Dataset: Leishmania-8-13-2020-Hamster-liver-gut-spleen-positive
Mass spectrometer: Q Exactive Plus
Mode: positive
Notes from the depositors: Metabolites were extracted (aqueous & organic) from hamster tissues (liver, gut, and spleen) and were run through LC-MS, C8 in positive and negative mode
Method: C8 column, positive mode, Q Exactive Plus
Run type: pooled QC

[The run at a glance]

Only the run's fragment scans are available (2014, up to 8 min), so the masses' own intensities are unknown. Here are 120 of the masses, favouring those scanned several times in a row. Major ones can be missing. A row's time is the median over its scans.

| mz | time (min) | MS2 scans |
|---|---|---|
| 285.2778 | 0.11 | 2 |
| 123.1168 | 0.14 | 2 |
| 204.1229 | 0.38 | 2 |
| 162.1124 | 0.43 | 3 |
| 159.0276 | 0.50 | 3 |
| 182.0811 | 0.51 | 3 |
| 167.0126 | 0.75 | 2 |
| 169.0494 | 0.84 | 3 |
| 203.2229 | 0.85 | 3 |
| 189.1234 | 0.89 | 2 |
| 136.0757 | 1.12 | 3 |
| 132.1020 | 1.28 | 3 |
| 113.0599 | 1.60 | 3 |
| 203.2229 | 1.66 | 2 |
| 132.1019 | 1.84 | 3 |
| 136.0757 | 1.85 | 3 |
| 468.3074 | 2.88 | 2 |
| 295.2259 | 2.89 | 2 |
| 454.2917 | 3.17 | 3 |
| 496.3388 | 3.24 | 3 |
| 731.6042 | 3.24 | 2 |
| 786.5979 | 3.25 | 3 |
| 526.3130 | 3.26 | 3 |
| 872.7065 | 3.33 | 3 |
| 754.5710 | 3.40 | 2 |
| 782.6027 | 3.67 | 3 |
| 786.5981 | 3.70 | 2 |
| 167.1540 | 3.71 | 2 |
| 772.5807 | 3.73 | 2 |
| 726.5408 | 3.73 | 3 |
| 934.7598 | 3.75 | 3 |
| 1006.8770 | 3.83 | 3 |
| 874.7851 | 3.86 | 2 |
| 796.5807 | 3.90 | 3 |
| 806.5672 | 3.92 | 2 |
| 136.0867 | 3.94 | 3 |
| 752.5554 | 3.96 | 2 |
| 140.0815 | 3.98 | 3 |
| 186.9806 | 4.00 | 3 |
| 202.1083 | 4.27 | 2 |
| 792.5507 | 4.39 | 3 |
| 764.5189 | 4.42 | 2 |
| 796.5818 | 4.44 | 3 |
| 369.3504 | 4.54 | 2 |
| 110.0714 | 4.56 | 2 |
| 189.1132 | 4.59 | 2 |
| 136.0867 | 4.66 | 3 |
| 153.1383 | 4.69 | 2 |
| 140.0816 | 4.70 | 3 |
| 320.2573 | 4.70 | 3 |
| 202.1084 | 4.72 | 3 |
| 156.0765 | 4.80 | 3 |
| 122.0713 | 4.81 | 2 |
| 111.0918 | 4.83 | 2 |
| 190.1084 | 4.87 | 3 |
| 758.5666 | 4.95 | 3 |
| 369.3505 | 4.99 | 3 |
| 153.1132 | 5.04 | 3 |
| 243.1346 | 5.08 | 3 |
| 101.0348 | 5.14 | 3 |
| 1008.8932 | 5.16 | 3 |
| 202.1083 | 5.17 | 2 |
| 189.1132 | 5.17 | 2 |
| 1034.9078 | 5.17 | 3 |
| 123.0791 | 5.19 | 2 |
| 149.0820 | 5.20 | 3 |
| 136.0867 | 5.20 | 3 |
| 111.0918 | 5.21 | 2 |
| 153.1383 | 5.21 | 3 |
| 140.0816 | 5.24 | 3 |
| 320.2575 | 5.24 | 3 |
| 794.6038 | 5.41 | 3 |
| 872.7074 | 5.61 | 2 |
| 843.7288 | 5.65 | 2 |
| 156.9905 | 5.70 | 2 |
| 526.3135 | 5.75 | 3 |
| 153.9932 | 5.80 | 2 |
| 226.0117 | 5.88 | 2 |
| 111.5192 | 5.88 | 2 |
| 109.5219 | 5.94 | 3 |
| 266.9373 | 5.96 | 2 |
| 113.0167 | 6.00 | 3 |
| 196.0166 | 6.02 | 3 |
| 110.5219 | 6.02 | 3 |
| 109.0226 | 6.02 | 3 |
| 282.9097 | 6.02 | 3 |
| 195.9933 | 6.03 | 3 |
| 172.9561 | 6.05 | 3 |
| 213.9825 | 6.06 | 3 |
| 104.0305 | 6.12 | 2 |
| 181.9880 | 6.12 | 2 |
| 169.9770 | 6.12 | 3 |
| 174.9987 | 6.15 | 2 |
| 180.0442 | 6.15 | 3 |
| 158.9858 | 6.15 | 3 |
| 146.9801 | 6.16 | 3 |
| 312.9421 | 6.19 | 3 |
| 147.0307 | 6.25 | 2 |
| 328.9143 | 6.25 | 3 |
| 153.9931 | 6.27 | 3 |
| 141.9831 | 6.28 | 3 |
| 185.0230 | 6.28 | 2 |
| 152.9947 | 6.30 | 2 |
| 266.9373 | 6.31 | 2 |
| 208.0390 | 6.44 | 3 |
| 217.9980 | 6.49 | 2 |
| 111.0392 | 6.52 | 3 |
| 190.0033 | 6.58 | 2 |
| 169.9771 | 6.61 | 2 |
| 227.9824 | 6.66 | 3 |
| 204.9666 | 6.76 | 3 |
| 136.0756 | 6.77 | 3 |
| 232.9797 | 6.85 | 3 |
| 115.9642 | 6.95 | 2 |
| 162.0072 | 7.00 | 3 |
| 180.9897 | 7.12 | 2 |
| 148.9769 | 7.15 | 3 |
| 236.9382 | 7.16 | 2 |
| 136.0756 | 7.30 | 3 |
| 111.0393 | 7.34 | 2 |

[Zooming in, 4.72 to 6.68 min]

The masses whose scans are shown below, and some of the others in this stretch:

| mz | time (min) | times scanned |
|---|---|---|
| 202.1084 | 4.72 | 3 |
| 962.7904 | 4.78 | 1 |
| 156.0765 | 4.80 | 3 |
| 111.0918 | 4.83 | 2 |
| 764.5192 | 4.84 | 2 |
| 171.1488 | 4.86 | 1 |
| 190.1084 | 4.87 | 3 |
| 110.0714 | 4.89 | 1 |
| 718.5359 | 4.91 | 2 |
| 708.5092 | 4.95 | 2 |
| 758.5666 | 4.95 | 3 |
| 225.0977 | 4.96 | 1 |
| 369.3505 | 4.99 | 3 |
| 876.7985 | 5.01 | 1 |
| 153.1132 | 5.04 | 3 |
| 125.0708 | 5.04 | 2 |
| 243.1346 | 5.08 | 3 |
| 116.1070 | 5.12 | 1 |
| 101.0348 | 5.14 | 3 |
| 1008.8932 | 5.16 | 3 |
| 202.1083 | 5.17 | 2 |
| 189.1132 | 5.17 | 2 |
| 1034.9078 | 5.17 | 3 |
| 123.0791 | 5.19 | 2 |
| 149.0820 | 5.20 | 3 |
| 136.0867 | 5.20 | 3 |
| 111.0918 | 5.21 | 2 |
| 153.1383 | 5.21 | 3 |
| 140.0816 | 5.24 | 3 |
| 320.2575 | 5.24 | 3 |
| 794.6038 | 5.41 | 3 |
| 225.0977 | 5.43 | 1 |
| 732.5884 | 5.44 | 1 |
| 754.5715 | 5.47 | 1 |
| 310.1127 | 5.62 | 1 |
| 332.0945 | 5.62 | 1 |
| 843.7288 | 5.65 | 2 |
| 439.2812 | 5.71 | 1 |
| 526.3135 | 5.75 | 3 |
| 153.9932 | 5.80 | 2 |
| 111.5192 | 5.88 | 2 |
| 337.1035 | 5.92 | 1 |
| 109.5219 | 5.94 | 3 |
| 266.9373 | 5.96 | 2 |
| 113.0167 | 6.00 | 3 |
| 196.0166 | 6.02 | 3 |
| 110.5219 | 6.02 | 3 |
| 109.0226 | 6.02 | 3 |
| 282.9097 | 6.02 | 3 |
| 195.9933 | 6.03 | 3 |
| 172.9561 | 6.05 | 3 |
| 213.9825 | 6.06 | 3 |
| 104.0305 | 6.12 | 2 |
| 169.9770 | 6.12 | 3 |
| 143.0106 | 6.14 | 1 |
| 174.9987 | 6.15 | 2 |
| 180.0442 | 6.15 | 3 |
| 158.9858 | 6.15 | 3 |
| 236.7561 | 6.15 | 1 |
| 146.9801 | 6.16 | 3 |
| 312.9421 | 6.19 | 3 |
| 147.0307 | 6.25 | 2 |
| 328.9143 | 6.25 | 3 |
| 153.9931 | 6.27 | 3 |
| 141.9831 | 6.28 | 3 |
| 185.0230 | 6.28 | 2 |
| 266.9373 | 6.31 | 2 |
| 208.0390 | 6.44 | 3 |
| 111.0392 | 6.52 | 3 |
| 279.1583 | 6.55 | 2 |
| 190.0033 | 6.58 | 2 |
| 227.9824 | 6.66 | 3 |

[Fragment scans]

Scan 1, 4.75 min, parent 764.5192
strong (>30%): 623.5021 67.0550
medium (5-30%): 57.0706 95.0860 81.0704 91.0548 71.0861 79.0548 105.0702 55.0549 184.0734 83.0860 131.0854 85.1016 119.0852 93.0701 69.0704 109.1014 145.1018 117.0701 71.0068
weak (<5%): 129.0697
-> Composition C43H75NO8P+; not identified further. Likely class: Glycerophospholipids.
Peaks:
184.0734 = C5H15NO4P+
145.1018 = C11H13+
131.0854 = C10H11+
129.0697 = C10H9+
119.0852 = C9H11+
117.0701 = C9H9+
109.1014 = C8H13+
105.0702 = C8H9+
95.0860 = C7H11+
93.0701 = C7H9+
91.0548 = C7H7+
85.1016 = C6H13+
83.0860 = C6H11+
81.0704 = C6H9+
79.0548 = C6H7+
71.0861 = C5H11+
69.0704 = C5H9+
67.0550 = C5H7+
57.0706 = C4H9+
55.0549 = C4H7+

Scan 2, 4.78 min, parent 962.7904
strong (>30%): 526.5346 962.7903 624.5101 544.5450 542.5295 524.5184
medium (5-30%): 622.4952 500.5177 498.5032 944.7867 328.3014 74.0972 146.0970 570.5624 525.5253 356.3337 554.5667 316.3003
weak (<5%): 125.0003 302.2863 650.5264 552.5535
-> Precursor loses H2O to 944.7867. Fragments with one fitting formula: 146.0970 C10H12N+, 74.0972 C4H12N+.

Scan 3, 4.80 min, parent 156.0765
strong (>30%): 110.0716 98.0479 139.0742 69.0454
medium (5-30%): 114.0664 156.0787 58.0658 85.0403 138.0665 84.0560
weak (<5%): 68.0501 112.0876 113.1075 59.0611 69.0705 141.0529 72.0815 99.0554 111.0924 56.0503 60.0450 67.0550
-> [M+H]+ of C6H9N3O2, probably histidine, NC(Cc1c[nH]cn1)C(=O)O.
Peaks:
156.0787 = precursor
139.0742 = C6H9N3O+•
138.0665 = C6H8N3O+
114.0664 = C4H8N3O+
112.0876 = C5H10N3+
110.0716 = C5H8N3+ histidine immonium
85.0403 = C3H5N2O+
84.0560 = C3H6N3+
69.0454 = C3H5N2+
68.0501 = C4H6N+
58.0658 = C3H8N+
Ranked candidates for C6H9N3O2 [M+H]+:
histidine, NC(Cc1c[nH]cn1)C(=O)O, p=0.76
not listed, p=0.24

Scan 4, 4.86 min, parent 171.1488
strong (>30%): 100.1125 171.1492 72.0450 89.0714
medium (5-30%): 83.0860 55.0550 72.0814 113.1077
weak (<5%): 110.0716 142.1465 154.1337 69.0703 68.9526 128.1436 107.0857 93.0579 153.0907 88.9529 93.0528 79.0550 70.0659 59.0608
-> C9H19N2O+; most likely C9H18N2O as [M+H]+. No structure assigned.
Peaks:
171.1492 = precursor
113.1077 = C6H13N2+
100.1125 = C6H14N+
89.0714 = C3H9N2O+
83.0860 = C6H11+
72.0814 = C4H10N+
72.0450 = C3H6NO+
55.0550 = C4H7+

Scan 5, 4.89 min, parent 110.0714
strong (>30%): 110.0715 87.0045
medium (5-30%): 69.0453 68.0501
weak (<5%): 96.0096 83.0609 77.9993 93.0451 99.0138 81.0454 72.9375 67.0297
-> Ion formula probably C5H8N3+.

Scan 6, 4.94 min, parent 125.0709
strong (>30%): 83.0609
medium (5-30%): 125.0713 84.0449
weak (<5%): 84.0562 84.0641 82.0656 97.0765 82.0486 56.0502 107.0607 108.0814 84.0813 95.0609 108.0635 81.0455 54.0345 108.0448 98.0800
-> C6H9N2O+; most likely C6H8N2O as [M+H]+. No structure assigned.
Peaks:
125.0713 = precursor
84.0449 = C4H6NO+
83.0609 = C4H7N2+

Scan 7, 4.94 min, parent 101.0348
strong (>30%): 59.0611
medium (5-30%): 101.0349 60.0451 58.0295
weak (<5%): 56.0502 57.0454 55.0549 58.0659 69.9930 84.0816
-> Composition C3H5N2O2+; not identified further. A better scan would help confirm this. Some main peaks are unassigned, so the spectrum may be mixed.

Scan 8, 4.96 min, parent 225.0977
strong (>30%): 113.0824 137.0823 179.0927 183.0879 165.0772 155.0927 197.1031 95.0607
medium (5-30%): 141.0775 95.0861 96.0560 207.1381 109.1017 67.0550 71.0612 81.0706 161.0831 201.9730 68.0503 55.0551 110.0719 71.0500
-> C9H13N4O3+; most likely C9H12N4O3 as [M+H]+. No structure assigned.
Peaks:
197.1031 = C8H13N4O2+
183.0879 = C7H11N4O2+
179.0927 = C8H11N4O+
165.0772 = C7H9N4O+
161.0831 = C8H9N4+
155.0927 = C6H11N4O+
141.0775 = C5H9N4O+
137.0823 = C6H9N4+
113.0824 = C4H9N4+
110.0719 = C5H8N3+
96.0560 = C4H6N3+
95.0861 = C7H11+
95.0607 = C5H7N2+
81.0706 = C6H9+
71.0612 = C3H7N2+
71.0500 = C4H7O+
68.0503 = C4H6N+
67.0550 = C5H7+
55.0551 = C4H7+

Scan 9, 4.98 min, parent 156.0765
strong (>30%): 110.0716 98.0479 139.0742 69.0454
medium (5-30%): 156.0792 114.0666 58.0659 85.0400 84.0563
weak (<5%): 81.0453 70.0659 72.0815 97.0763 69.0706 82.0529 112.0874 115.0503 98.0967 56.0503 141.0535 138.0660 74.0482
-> [M+H]+ of C6H9N3O2, probably histidine, NC(Cc1c[nH]cn1)C(=O)O.
Peaks:
139.0742 = C6H9N3O+•
115.0503 = C4H7N2O2+
114.0666 = C4H8N3O+
112.0874 = C5H10N3+
110.0716 = C5H8N3+ histidine immonium
97.0763 = C5H9N2+
85.0400 = C3H5N2O+
84.0563 = C3H6N3+
81.0453 = C4H5N2+
72.0815 = C4H10N+
70.0659 = C4H8N+
69.0706 = C5H9+
69.0454 = C3H5N2+
58.0659 = C3H8N+
Ranked candidates for C6H9N3O2 [M+H]+:
histidine, NC(Cc1c[nH]cn1)C(=O)O, p=0.75
not listed, p=0.25

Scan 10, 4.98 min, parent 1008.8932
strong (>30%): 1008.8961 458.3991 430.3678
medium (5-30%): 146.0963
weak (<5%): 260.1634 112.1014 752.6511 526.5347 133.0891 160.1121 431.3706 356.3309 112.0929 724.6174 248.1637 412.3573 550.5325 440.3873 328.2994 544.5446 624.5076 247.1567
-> Fragments with one fitting formula: 160.1121 C11H14N+, 146.0963 C10H12N+.

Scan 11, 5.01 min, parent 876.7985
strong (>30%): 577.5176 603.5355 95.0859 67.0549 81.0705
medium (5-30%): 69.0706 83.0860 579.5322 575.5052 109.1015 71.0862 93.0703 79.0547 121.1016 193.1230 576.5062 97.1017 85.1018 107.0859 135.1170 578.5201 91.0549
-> [M+NH4]+ of TG 52:2, C55H102O6 (rule-based lipid annotation).
Peaks:
603.5355 = C39H71O4+
575.5052 = C37H67O4+
193.1230 = C12H17O2+
135.1170 = C10H15+
121.1016 = C9H13+
109.1015 = C8H13+
107.0859 = C8H11+
97.1017 = C7H13+
95.0859 = C7H11+
93.0703 = C7H9+
91.0549 = C7H7+
85.1018 = C6H13+
83.0860 = C6H11+
81.0705 = C6H9+
79.0547 = C6H7+
71.0862 = C5H11+
69.0706 = C5H9+
67.0549 = C5H7+

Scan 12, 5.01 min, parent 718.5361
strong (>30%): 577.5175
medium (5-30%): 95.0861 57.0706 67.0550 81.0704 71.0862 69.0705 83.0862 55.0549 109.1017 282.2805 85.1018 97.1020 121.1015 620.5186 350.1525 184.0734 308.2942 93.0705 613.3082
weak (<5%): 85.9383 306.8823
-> Composition C39H77NO8P+; not identified further. Likely class: Glycerophospholipids.
Peaks:
620.5186 = C38H71NO3P+
350.1525 = C18H25NO4P+
308.2942 = C20H38NO+
282.2805 = C18H36NO+
184.0734 = C5H15NO4P+
121.1015 = C9H13+
109.1017 = C8H13+
97.1020 = C7H13+
95.0861 = C7H11+
93.0705 = C7H9+
85.1018 = C6H13+
83.0862 = C6H11+
81.0704 = C6H9+
71.0862 = C5H11+
69.0705 = C5H9+
67.0550 = C5H7+
57.0706 = C4H9+
55.0549 = C4H7+

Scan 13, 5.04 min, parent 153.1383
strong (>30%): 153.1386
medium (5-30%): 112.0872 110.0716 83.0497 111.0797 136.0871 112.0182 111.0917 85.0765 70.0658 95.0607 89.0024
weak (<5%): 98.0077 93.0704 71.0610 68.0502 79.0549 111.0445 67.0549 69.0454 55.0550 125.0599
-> Ion formula probably C9H17N2+. The call may need more than this one scan.

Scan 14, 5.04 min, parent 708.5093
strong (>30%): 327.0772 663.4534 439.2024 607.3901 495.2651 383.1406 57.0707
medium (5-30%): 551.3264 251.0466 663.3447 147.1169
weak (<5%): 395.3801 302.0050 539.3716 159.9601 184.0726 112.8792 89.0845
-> Precursor loses C2H7N to 663.4534. Fragments with one fitting formula: 147.1169 C11H15+, 57.0707 C4H9+. Tentative formulas, best first: C46H66N3O3+, score 0.09.

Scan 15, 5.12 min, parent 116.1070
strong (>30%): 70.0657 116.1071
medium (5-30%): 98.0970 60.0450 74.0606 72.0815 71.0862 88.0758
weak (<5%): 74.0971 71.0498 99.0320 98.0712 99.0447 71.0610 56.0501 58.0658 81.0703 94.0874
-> Composition C6H14NO+; not identified further.
Peaks:
116.1071 = precursor
98.0970 = C6H12N+
88.0758 = C4H10NO+
74.0606 = C3H8NO+
72.0815 = C4H10N+
71.0862 = C5H11+
70.0657 = C4H8N+
60.0450 = C2H6NO+

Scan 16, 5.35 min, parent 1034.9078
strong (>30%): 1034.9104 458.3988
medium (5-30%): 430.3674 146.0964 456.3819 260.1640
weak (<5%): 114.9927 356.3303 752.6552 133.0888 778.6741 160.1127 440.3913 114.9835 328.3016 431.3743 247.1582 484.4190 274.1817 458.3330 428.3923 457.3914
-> Fragments with one fitting formula: 160.1127 C11H14N+, 146.0964 C10H12N+.

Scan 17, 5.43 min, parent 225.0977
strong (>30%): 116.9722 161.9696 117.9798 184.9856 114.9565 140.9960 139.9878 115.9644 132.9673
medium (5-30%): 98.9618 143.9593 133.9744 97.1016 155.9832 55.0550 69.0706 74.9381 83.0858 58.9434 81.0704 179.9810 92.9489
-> Fragments with one fitting formula: 55.0550 C4H7+.

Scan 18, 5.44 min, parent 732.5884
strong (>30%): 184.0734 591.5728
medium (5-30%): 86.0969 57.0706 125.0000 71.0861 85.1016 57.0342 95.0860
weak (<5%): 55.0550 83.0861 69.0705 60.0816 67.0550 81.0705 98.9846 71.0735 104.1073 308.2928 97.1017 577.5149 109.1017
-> Composition C41H83NO7P+; not identified further. Likely class: Glycerophospholipids.
Peaks:
591.5728 = C39H75O3+
184.0734 = C5H15NO4P+
125.0000 = C2H6O4P+
95.0860 = C7H11+
86.0969 = C5H12N+
85.1016 = C6H13+
83.0861 = C6H11+
71.0861 = C5H11+
69.0705 = C5H9+
57.0706 = C4H9+
57.0342 = C3H5O+
55.0550 = C4H7+

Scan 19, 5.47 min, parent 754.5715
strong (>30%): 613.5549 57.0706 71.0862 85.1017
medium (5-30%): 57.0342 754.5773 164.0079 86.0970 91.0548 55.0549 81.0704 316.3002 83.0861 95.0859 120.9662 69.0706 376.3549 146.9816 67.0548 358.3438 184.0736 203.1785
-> Composition C41H82NNaO7P+; not identified further. Likely class: Glycerophospholipids. This ion alone may not settle the call.
Peaks:
754.5773 = precursor
613.5549 = C39H74NaO3+
376.3549 = C23H47NNaO+
358.3438 = C23H45NNa+
316.3002 = C22H38N+
164.0079 = C2H8NNaO4P+
146.9816 = C2H5NaO4P+
95.0859 = C7H11+
91.0548 = C7H7+
86.0970 = C5H12N+
85.1017 = C6H13+
83.0861 = C6H11+
81.0704 = C6H9+
71.0862 = C5H11+
69.0706 = C5H9+
67.0548 = C5H7+
57.0706 = C4H9+
57.0342 = C3H5O+
55.0549 = C4H7+

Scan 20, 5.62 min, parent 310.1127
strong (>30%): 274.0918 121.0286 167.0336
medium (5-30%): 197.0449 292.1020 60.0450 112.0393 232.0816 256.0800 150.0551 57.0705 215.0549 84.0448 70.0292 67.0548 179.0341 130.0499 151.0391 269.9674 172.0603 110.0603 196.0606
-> [M+H]+, C11H19NO9, C1C(O)C(NC(C)=O)C(C(O)C(O)CO)OC1(O)C(=O)O, N-acetylneuraminate [level 2] The isomer Aceneuramic acid (CC(=O)NC(C(O)CC(=O)C(=O)O)C(O)C(O)C(O)CO) fits about as well. Compound class: Organic oxygen compounds > Organooxygen compounds.
Peaks:
274.0918 = C11H16NO7+
232.0816 = C9H14NO6+
215.0549 = C9H11O6+
197.0449 = C9H9O5+
196.0606 = C9H10NO4+
179.0341 = C9H7O4+
172.0603 = C7H10NO4+
167.0336 = C8H7O4+
151.0391 = C8H7O3+
150.0551 = C8H8NO2+
130.0499 = C5H8NO3+
121.0286 = C7H5O2+
112.0393 = C5H6NO2+
110.0603 = C6H8NO+
84.0448 = C4H6NO+
60.0450 = C2H6NO+

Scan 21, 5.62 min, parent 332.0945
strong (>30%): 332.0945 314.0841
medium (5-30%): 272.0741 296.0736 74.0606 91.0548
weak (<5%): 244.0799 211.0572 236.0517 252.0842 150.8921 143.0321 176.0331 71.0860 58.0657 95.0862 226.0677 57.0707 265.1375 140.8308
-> Elutes with scan 20, and the two masses fit one molecule, C11H19NO9, as [M+H]+ there and [M+Na]+ here. Formula C11H19NO9, ion [M+Na]+. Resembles N-acetylneuraminate (C(=O)(O)C1(O)CC(O)C(NC(C)=O)C(C(O)C(O)CO)O1) but not peak for peak; possibly an isomer. Compound class: Organooxygen compounds.
Peaks:
332.0945 = precursor
314.0841 = C11H17NNaO8+
272.0741 = C9H15NNaO7+
252.0842 = C10H15NNaO5+
244.0799 = C8H15NNaO6+
143.0321 = C4H8NaO4+

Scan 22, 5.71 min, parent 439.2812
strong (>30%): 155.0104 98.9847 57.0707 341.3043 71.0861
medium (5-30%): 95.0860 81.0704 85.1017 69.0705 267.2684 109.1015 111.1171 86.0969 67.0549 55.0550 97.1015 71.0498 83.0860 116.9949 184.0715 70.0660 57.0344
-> Fragments with one fitting formula: 111.1171 C8H15+, 109.1015 C8H13+, 97.1015 C7H13+, 95.0860 C7H11+, 86.0969 C5H12N+, 85.1017 C6H13+, 83.0860 C6H11+, 81.0704 C6H9+, 71.0861 C5H11+, 71.0498 C4H7O+, 70.0660 C4H8N+, 69.0705 C5H9+, 67.0549 C5H7+, 57.0707 C4H9+, 57.0344 C3H5O+, 55.0550 C4H7+.

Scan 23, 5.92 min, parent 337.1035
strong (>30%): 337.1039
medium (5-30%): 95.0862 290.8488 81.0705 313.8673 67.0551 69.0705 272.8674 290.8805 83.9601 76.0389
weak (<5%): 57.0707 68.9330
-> Ion formula probably C18H18NaO5+.

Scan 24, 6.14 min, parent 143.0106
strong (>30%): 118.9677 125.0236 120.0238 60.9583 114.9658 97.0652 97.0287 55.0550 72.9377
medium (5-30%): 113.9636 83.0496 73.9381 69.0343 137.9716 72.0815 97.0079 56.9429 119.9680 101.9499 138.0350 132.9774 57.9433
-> Unknown.

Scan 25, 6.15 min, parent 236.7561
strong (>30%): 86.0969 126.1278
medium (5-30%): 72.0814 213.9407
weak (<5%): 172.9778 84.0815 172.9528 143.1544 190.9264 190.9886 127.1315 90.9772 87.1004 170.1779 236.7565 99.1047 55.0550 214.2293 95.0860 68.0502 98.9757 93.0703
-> Unassigned.

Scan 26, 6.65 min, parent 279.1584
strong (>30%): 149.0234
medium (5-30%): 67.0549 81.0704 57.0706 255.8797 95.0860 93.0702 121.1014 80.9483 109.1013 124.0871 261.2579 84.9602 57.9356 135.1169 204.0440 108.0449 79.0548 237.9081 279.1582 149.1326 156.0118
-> Composition C16H23O4+; not identified further.
Peaks:
279.1582 = precursor
149.1326 = C11H17+
149.0234 = C8H5O3+
135.1169 = C10H15+
121.1014 = C9H13+
109.1013 = C8H13+
95.0860 = C7H11+
93.0702 = C7H9+
81.0704 = C6H9+
79.0548 = C6H7+
67.0549 = C5H7+
57.0706 = C4H9+
Ranked candidates for C16H22O4 [M+H]+:
Dibutyl phthalate, CCCCOC(=O)c1ccccc1C(=O)OCCCC, p=0.28
Diisobutyl phthalate, CC(C)COC(=O)c1ccccc1C(=O)OCC(C)C, p=0.04
not listed, p=0.68

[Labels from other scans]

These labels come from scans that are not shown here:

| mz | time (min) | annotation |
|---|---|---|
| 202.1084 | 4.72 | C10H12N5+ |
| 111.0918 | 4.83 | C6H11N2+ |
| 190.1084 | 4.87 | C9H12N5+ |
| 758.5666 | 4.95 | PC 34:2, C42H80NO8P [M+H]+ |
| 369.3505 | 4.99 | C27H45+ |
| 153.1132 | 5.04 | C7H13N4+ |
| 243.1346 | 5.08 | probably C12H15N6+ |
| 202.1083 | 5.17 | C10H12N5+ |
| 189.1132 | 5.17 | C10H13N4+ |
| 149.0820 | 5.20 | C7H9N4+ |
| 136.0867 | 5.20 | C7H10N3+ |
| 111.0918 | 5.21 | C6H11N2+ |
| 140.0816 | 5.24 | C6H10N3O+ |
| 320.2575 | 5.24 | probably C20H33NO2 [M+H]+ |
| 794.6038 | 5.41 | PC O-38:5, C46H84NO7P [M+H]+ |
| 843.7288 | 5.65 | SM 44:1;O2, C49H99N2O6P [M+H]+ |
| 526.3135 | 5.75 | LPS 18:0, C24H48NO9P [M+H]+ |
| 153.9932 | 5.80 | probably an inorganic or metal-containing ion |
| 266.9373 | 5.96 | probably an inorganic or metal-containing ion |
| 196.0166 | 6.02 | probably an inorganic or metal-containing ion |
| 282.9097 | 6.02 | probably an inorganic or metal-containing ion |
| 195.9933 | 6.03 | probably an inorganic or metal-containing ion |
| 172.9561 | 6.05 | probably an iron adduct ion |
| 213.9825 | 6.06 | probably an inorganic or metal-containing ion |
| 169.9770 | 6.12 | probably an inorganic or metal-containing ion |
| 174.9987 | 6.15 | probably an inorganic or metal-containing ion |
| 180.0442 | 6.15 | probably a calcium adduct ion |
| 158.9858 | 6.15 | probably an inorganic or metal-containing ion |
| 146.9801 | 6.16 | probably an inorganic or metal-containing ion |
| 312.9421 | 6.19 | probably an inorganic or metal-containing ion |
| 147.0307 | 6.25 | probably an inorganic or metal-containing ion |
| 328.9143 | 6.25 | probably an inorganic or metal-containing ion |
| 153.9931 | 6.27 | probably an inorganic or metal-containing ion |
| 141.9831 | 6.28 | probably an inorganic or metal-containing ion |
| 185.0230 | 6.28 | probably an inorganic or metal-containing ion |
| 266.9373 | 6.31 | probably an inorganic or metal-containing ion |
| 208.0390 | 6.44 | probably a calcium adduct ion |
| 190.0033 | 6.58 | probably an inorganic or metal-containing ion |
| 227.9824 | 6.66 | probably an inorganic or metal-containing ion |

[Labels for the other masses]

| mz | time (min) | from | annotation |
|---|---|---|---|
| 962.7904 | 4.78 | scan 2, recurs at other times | unknown (perhaps background, or a peak's tail) |
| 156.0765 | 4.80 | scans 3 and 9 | likely histidine, C6H9N3O2 [M+H]+ |
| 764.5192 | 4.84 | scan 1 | C43H75NO8P+ |
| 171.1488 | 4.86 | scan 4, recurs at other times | probably C9H18N2O [M+H]+ (perhaps background, or a peak's tail) |
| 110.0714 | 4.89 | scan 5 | tentatively C5H8N3+ |
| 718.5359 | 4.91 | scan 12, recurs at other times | C39H77NO8P+ (perhaps background, or a peak's tail) |
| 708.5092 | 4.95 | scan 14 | unknown |
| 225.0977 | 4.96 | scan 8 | probably C9H12N4O3 [M+H]+ |
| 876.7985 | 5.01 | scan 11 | TG 52:2, C55H102O6 [M+NH4]+ |
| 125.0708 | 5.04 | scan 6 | probably C6H8N2O [M+H]+ |
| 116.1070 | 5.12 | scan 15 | C6H14NO+ |
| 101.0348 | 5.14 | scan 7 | probably C3H5N2O2+ (the spectrum may be mixed) |
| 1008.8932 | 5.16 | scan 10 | unknown |
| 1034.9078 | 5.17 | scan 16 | unknown |
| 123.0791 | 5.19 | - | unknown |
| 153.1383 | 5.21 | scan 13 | tentatively C9H17N2+ |
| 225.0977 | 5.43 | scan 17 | unknown |
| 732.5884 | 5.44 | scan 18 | C41H83NO7P+ |
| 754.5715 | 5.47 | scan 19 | probably C41H82NNaO7P+ |
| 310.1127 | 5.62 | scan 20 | putatively N-acetylneuraminate or an isomer, C11H19NO9 [M+H]+ |
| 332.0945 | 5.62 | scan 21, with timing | probably [M+Na]+ of the molecule that gives 310.1127 (putatively N-acetylneuraminate or an isomer) |
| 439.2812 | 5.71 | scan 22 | unknown |
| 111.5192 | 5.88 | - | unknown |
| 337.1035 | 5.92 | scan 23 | tentatively C18H18NaO5+ |
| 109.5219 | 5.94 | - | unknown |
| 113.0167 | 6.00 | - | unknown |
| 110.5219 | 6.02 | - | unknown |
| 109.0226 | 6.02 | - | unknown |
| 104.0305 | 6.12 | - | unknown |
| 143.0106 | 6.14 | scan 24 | unknown |
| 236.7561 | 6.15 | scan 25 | unknown |
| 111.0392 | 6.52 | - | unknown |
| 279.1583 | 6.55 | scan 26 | C16H23O4+ |

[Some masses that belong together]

- At 5.62 min, 2 masses probably come from one molecule, putatively N-acetylneuraminate or an isomer (C11H19NO9): 310.1127 [M+H]+ and 332.0945 [M+Na]+.